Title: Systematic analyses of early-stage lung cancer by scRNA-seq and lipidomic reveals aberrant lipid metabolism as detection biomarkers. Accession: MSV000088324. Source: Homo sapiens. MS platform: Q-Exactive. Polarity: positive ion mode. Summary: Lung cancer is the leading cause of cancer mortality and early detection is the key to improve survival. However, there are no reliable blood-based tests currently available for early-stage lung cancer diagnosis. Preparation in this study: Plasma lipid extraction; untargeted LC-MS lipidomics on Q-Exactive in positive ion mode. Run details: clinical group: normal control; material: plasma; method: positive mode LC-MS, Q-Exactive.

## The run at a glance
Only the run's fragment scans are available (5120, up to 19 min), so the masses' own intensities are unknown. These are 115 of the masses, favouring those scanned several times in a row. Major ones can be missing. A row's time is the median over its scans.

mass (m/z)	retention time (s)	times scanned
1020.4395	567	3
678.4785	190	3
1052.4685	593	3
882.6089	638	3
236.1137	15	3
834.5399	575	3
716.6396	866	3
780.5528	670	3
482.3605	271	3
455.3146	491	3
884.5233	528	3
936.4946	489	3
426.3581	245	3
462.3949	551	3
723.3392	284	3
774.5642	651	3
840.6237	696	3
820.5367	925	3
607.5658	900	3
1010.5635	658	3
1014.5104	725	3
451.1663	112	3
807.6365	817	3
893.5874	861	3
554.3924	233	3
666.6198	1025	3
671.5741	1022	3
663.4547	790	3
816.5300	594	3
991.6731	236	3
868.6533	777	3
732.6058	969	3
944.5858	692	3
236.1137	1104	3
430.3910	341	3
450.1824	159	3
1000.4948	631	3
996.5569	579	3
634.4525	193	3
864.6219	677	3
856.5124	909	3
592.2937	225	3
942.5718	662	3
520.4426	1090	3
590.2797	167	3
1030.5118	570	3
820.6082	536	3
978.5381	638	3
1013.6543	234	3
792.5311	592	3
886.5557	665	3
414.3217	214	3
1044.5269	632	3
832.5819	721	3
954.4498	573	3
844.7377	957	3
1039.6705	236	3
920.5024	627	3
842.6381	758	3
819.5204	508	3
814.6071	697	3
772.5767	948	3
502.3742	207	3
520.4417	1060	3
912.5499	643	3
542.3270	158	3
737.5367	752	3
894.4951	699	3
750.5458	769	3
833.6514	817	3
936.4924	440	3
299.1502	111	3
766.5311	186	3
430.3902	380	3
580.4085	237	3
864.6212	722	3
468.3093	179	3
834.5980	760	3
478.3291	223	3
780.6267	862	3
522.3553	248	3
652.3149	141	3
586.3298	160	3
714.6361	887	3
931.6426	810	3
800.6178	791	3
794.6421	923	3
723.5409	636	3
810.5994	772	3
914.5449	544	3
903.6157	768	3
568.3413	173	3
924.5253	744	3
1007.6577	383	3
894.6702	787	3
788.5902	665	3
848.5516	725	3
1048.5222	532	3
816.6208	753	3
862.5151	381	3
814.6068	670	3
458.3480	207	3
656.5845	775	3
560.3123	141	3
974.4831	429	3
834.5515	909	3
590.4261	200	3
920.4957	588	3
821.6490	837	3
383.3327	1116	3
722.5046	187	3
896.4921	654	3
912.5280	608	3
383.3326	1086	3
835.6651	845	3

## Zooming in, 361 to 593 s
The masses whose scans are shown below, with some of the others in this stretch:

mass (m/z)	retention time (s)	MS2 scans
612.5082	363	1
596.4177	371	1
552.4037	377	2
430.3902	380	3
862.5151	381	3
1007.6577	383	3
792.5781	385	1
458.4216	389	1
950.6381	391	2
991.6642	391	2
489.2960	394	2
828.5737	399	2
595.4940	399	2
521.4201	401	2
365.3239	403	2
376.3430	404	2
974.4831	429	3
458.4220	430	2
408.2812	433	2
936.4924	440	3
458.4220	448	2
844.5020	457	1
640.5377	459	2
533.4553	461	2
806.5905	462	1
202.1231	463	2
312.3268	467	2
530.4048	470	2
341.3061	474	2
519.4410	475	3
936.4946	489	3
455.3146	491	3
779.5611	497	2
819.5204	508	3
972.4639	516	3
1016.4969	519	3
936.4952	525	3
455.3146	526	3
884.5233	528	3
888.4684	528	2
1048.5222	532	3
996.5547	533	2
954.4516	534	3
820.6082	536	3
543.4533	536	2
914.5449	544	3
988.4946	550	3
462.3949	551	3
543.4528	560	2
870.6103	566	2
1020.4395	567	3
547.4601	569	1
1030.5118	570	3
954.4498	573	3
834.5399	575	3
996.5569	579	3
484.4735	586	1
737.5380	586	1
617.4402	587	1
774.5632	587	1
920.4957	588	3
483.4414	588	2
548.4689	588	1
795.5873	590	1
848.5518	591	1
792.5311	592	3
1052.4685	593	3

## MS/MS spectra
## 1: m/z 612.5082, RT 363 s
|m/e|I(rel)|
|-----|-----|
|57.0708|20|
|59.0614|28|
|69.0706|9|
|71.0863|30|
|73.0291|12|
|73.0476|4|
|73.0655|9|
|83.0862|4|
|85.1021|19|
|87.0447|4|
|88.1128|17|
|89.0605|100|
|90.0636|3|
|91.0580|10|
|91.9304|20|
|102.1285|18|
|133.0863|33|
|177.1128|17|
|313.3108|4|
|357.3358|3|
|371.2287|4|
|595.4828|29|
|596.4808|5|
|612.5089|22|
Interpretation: Ion C32H70NO9+, likely [M+NH4]+ of C32H66O9; structure open. Estimated probability 0.99.
Candidates for C32H66O9 [M+NH4]+, with the chance of each: CCCCCCCCCCCCCCCCOCCOCCOCCOCCOCCOCCOCCOCCO (0.49) | none of these (0.51)
Peaks: 57.0708 C4H9+ | 69.0706 C5H9+ | 71.0863 C5H11+ | 73.0291 C3H5O2+ | 73.0655 C4H9O+ | 83.0862 C6H11+ | 85.1021 C6H13+ | 87.0447 C4H7O2+ | 595.4828 C32H67O9+ (loss of NH3) | 596.4808 C31H66NO9+ (loss of CH4) | 612.5089 C32H70NO9+ precursor

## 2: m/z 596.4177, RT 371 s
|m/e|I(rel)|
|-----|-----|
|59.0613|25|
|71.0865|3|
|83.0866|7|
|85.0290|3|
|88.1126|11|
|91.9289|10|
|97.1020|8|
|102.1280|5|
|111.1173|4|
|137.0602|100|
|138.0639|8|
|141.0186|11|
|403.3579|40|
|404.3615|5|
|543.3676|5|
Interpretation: Ion C33H58NO8+, likely [M+NH4]+ of C33H54O8; structure open. Estimated probability 0.97.
Peaks: 83.0866 C6H11+ | 97.1020 C7H13+ | 137.0602 C8H9O2+ | 141.0186 C6H5O4+ | 403.3579 C27H47O2+ (loss of C6H11NO6) | 543.3676 C33H51O6+ (loss of 2 H2O + NH3)

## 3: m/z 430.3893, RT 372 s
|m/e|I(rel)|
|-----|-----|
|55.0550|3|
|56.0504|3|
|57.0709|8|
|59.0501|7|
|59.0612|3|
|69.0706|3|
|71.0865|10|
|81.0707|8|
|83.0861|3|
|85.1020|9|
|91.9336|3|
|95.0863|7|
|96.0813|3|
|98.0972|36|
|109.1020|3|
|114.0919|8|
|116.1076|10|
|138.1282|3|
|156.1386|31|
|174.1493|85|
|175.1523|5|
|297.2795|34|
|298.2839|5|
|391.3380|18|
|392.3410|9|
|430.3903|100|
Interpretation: Ion C25H52NO4+, likely [M+H]+ of C25H51NO4; structure open. Estimated probability 0.96. Class: Fatty Acyls.
Candidates for C25H51NO4 [M+H]+, with the chance of each: CCCCCCCCCCCCCCCC(=O)OC(C)CN(CC(C)O)CC(C)O (in silico) (0.19) | none of these (0.81)
Peaks: 57.0709 C4H9+ | 59.0501 C3H7O+ | 71.0865 C5H11+ | 81.0707 C6H9+ | 85.1020 C6H13+ | 95.0863 C7H11+ | 96.0813 C6H10N+ | 98.0972 C6H12N+ | 114.0919 C6H12NO+ | 116.1076 C6H14NO+ | 156.1386 C9H18NO+ | 174.1493 C9H20NO2+ | 297.2795 C19H37O2+ (loss of C6H15NO2) | 430.3903 C25H52NO4+ precursor

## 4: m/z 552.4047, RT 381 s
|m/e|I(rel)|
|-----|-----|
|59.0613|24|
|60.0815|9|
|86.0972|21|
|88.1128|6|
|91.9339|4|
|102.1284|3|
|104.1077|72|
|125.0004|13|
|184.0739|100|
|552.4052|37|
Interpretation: Level 3: LPC 20:0 | C28H58NO7P | [M+H]+.
Peaks: 60.0815 C3H10N+ | 86.0972 C5H12N+ | 88.1128 C5H14N+ | 104.1077 C5H14NO+ | 125.0004 C2H6O4P+ | 552.4052 C28H59NO7P+ precursor

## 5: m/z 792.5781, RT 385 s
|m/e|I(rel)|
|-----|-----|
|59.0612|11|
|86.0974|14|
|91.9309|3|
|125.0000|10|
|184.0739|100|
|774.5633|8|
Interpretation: [M+H]+ of PC 34:1;O2, C42H82NO10P. Estimated probability 0.94.
Peaks: 86.0974 C5H12N+ | 125.0000 C2H6O4P+ | 774.5633 C42H81NO9P+ (loss of H2O)

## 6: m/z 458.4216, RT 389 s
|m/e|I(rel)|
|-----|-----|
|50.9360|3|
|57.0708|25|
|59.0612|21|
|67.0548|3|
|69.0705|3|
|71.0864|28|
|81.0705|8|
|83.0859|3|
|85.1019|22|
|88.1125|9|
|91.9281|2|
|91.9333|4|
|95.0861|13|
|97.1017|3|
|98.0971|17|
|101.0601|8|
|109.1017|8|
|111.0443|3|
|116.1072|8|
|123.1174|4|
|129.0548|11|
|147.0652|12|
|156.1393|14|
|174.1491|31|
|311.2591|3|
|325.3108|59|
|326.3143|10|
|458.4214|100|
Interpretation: The ion is C27H56NO4+. Estimated probability 0.98.
Peaks: 57.0708 C4H9+ | 67.0548 C5H7+ | 69.0705 C5H9+ | 71.0864 C5H11+ | 81.0705 C6H9+ | 83.0859 C6H11+ | 85.1019 C6H13+ | 88.1125 C5H14N+ | 95.0861 C7H11+ | 97.1017 C7H13+ | 98.0971 C6H12N+ | 101.0601 C5H9O2+ | 109.1017 C8H13+ | 111.0443 C6H7O2+ | 116.1072 C6H14NO+ | 123.1174 C9H15+ | 129.0548 C6H9O3+ | 147.0652 C6H11O4+ | 156.1393 C9H18NO+ | 174.1491 C9H20NO2+ | 325.3108 C21H41O2+ (loss of C6H15NO2) | 458.4214 C27H56NO4+ precursor

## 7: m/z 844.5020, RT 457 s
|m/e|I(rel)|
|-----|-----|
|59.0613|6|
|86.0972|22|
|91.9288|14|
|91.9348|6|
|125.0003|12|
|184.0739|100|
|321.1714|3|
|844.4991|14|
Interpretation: Fragments with one fitting formula: 86.0972 C5H12N+, 59.0613 C2H7N2+.

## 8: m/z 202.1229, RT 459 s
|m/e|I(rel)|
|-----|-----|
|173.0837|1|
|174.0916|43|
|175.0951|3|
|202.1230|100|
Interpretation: [M+H]+ of C13H15NO; best candidate, uncertain: 6-ethoxy-2,4-dimethylquinoline, CCOc1ccc2nc(C)cc(C)c2c1. Estimated probability 0.67. Class: Quinolines and derivatives.
Candidates for C13H15NO [M+H]+, with the chance of each: 6-ethoxy-2,4-dimethylquinoline, CCOc1ccc2nc(C)cc(C)c2c1 (0.67) | none of these (0.33)
Peaks: 174.0916 C11H12NO+ (loss of C2H4) | 202.1230 C13H16NO+ precursor

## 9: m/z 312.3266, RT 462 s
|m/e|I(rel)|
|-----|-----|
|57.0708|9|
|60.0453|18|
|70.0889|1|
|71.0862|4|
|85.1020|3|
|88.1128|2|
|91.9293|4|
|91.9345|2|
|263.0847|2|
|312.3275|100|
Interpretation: [M+H]+ of C20H41NO; a weak lead is N-octadecylacetamide, CCCCCCCCCCCCCCCCCCNC(C)=O or something close to it. Estimated probability 0.51.
Candidates for C20H41NO [M+H]+, with the chance of each: N-octadecylacetamide, CCCCCCCCCCCCCCCCCCNC(C)=O (0.40) | none of these (0.60)
Peaks: 57.0708 C4H9+ | 60.0453 C2H6NO+ | 71.0862 C5H11+ | 85.1020 C6H13+ | 88.1128 C5H14N+ | 312.3275 C20H42NO+ precursor

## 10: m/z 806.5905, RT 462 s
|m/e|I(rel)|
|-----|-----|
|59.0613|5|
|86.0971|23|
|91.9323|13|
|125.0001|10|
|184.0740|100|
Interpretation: Tentatively the lipid PC 35:1;O2 (C43H84NO10P, [M+H]+). Estimated probability 0.56.
Peaks: 86.0971 C5H12N+ | 125.0001 C2H6O4P+

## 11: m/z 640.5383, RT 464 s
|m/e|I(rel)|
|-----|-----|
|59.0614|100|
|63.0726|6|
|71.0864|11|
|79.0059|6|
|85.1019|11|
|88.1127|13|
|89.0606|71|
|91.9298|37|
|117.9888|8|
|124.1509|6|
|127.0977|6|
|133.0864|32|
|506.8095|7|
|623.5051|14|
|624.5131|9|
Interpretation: The ion is C34H74NO9+. This scan alone may not settle the call.

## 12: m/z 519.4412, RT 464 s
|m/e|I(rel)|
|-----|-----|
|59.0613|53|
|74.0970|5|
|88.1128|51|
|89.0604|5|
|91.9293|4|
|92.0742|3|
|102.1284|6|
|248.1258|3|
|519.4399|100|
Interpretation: The ion is C31H60NaO4+. This ion alone may not settle the call. Much of the strong signal is not assigned to this ion.

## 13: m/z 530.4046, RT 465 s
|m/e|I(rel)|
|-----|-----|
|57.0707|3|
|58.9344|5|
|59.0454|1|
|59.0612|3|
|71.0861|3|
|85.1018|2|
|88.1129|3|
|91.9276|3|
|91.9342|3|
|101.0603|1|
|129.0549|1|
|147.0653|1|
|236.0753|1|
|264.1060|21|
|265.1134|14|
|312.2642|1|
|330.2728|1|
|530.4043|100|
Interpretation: Fragments with one fitting formula: 88.1129 C5H14N+, 85.1018 C6H13+, 71.0861 C5H11+, 59.0612 C2H7N2+, 57.0707 C4H9+.

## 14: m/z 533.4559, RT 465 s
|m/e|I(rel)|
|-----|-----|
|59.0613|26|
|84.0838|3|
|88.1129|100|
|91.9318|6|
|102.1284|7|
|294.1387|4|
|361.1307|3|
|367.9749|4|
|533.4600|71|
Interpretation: Fragments with one fitting formula: 102.1284 C6H16N+, 88.1129 C5H14N+, 59.0613 C2H7N2+.

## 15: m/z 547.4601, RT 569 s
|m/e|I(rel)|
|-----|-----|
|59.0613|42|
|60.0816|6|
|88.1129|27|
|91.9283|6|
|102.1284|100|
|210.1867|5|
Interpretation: Fragments with one fitting formula: 102.1284 C6H16N+, 88.1129 C5H14N+, 60.0816 C3H10N+, 59.0613 C2H7N2+. Formula candidates: C37H59N2O+ 0.26.

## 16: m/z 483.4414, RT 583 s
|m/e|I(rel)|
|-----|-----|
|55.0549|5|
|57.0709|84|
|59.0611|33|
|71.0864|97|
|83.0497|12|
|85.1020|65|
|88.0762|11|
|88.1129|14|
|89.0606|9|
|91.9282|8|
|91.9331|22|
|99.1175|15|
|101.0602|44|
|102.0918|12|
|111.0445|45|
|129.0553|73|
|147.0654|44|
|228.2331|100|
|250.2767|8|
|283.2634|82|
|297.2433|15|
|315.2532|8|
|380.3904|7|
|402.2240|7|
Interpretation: Ion C30H59O4+, likely [M+H]+ of C30H58O4; structure open. Estimated probability 0.97.
Candidates for C30H58O4 [M+H]+, with the chance of each: bis(10-methylundecyl) hexanedioate, CC(C)CCCCCCCCCOC(=O)CCCCC(=O)OCCCCCCCCCC(C)C (0.12) | didodecyl hexanedioate, CCCCCCCCCCCCOC(=O)CCCCC(=O)OCCCCCCCCCCCC (0.08) | bis(2-butyloctyl) hexanedioate, CCCCCCC(CCCC)COC(=O)CCCCC(=O)OCC(CCCC)CCCCCC (0.04) | bis(2-ethyldecyl) hexanedioate, CCCCCCCCC(CC)COC(=O)CCCCC(=O)OCC(CC)CCCCCCCC (0.03) | none of these (0.73)
Peaks: 55.0549 C4H7+ | 57.0709 C4H9+ | 71.0864 C5H11+ | 83.0497 C5H7O+ | 85.1020 C6H13+ | 99.1175 C7H15+ | 101.0602 C5H9O2+ | 111.0445 C6H7O2+ | 129.0553 C6H9O3+ | 147.0654 C6H11O4+ | 283.2634 C18H35O2+ | 297.2433 C18H33O3+ (loss of C12H26O) | 315.2532 C18H35O4+ (loss of C12H24)

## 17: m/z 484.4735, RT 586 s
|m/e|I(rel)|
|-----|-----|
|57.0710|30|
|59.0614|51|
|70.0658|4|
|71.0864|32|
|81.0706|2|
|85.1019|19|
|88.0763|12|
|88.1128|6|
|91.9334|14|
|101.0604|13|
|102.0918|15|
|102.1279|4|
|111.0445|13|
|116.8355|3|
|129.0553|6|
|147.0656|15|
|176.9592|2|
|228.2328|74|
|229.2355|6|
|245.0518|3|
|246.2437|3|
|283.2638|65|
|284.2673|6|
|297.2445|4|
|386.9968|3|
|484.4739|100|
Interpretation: Ion formula probably C30H62NO3+. Estimated probability 0.66.
Peaks: 57.0710 C4H9+ | 71.0864 C5H11+ | 85.1019 C6H13+ | 101.0604 C5H9O2+ | 111.0445 C6H7O2+ | 129.0553 C6H9O3+ | 228.2328 C14H30NO+ | 246.2437 C14H32NO2+ | 283.2638 C18H35O2+ | 484.4739 C30H62NO3+ precursor

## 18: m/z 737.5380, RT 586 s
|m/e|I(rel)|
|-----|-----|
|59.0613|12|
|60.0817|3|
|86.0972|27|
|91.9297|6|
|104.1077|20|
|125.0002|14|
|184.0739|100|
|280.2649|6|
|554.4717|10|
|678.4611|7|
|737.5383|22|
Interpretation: Fragments with one fitting formula: 104.1077 C5H14NO+, 86.0972 C5H12N+, 59.0613 C2H7N2+. Often a marker: 104.1077 (choline); isomers are possible.

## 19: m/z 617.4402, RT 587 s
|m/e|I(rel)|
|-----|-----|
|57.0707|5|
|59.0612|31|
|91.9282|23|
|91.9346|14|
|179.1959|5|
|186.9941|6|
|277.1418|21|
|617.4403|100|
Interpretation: Fragments with one fitting formula: 59.0612 C2H7N2+, 57.0707 C4H9+.

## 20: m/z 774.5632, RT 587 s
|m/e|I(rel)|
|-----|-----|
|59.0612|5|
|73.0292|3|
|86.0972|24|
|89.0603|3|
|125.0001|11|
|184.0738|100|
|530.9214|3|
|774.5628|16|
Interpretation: Ion C42H81NO9P+, likely [M+H]+ of C42H80NO9P; structure open. Estimated probability 0.84. Class: Glycerophospholipids.
Peaks: 86.0972 C5H12N+ | 125.0001 C2H6O4P+ | 774.5628 C42H81NO9P+ precursor

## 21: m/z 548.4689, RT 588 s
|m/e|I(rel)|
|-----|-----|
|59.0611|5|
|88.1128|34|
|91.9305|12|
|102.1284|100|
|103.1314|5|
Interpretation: Fragments with one fitting formula: 102.1284 C6H16N+, 88.1128 C5H14N+, 59.0611 C2H7N2+. Formula candidates: C34H62NO4+ 0.29.

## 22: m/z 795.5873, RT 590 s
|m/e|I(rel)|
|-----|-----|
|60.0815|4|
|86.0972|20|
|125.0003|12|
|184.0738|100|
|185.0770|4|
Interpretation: Likely the lipid PC 33:1;O2 (C41H80NO10P, [M+NH4]+). Estimated probability 0.77.
Peaks: 86.0972 C5H12N+

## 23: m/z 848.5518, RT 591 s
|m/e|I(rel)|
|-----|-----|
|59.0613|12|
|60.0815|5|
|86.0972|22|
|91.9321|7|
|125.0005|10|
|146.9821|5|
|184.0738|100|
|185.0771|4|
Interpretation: Fragments with one fitting formula: 86.0972 C5H12N+, 59.0613 C2H7N2+.

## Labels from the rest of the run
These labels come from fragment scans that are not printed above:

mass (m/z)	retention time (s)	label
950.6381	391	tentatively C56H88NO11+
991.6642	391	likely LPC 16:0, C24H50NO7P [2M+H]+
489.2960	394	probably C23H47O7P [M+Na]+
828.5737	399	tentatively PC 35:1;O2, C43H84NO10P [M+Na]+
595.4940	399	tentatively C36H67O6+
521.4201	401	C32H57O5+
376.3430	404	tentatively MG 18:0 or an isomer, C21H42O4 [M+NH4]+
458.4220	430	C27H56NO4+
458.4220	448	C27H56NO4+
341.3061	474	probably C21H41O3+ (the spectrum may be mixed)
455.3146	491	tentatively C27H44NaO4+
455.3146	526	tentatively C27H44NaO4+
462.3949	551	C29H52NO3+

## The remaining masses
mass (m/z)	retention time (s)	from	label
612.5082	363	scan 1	probably C32H66O9 [M+NH4]+
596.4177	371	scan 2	probably C33H54O8 [M+NH4]+
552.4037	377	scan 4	LPC 20:0, C28H58NO7P [M+H]+
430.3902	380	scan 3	probably C25H51NO4 [M+H]+
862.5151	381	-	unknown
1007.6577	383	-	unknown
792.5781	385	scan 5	PC 34:1;O2, C42H82NO10P [M+H]+
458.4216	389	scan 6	C27H56NO4+
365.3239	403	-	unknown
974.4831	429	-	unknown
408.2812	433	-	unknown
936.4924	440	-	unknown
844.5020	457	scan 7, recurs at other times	unknown (perhaps background, or a peak's tail)
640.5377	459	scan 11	probably C34H74NO9+
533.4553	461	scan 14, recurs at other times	unknown (perhaps background, or a peak's tail)
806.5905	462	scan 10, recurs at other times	tentatively PC 35:1;O2, C43H84NO10P [M+H]+ (perhaps background, or a peak's tail)
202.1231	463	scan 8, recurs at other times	tentatively 6-ethoxy-2,4-dimethylquinoline, C13H15NO [M+H]+ (perhaps background, or a peak's tail)
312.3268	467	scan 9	tentatively N-octadecylacetamide or an isomer, C20H41NO [M+H]+
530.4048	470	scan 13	unknown
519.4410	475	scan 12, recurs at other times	probably C31H60NaO4+ (the spectrum may be mixed) (perhaps background, or a peak's tail)
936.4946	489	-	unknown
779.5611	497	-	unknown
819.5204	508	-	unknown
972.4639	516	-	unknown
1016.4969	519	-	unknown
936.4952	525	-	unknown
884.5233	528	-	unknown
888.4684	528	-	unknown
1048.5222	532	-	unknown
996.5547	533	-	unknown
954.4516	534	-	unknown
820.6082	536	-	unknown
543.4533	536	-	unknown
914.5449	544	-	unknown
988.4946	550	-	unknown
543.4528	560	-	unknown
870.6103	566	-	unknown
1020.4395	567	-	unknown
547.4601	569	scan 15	unknown
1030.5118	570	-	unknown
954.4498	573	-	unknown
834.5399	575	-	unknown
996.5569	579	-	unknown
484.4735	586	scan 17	tentatively C30H62NO3+
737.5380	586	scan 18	unknown
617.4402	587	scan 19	unknown
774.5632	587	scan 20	probably C42H80NO9P [M+H]+
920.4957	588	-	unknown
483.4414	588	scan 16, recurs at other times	probably C30H58O4 [M+H]+ (perhaps background, or a peak's tail)
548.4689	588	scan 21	unknown
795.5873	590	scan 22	likely PC 33:1;O2, C41H80NO10P [M+NH4]+
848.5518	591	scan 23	unknown
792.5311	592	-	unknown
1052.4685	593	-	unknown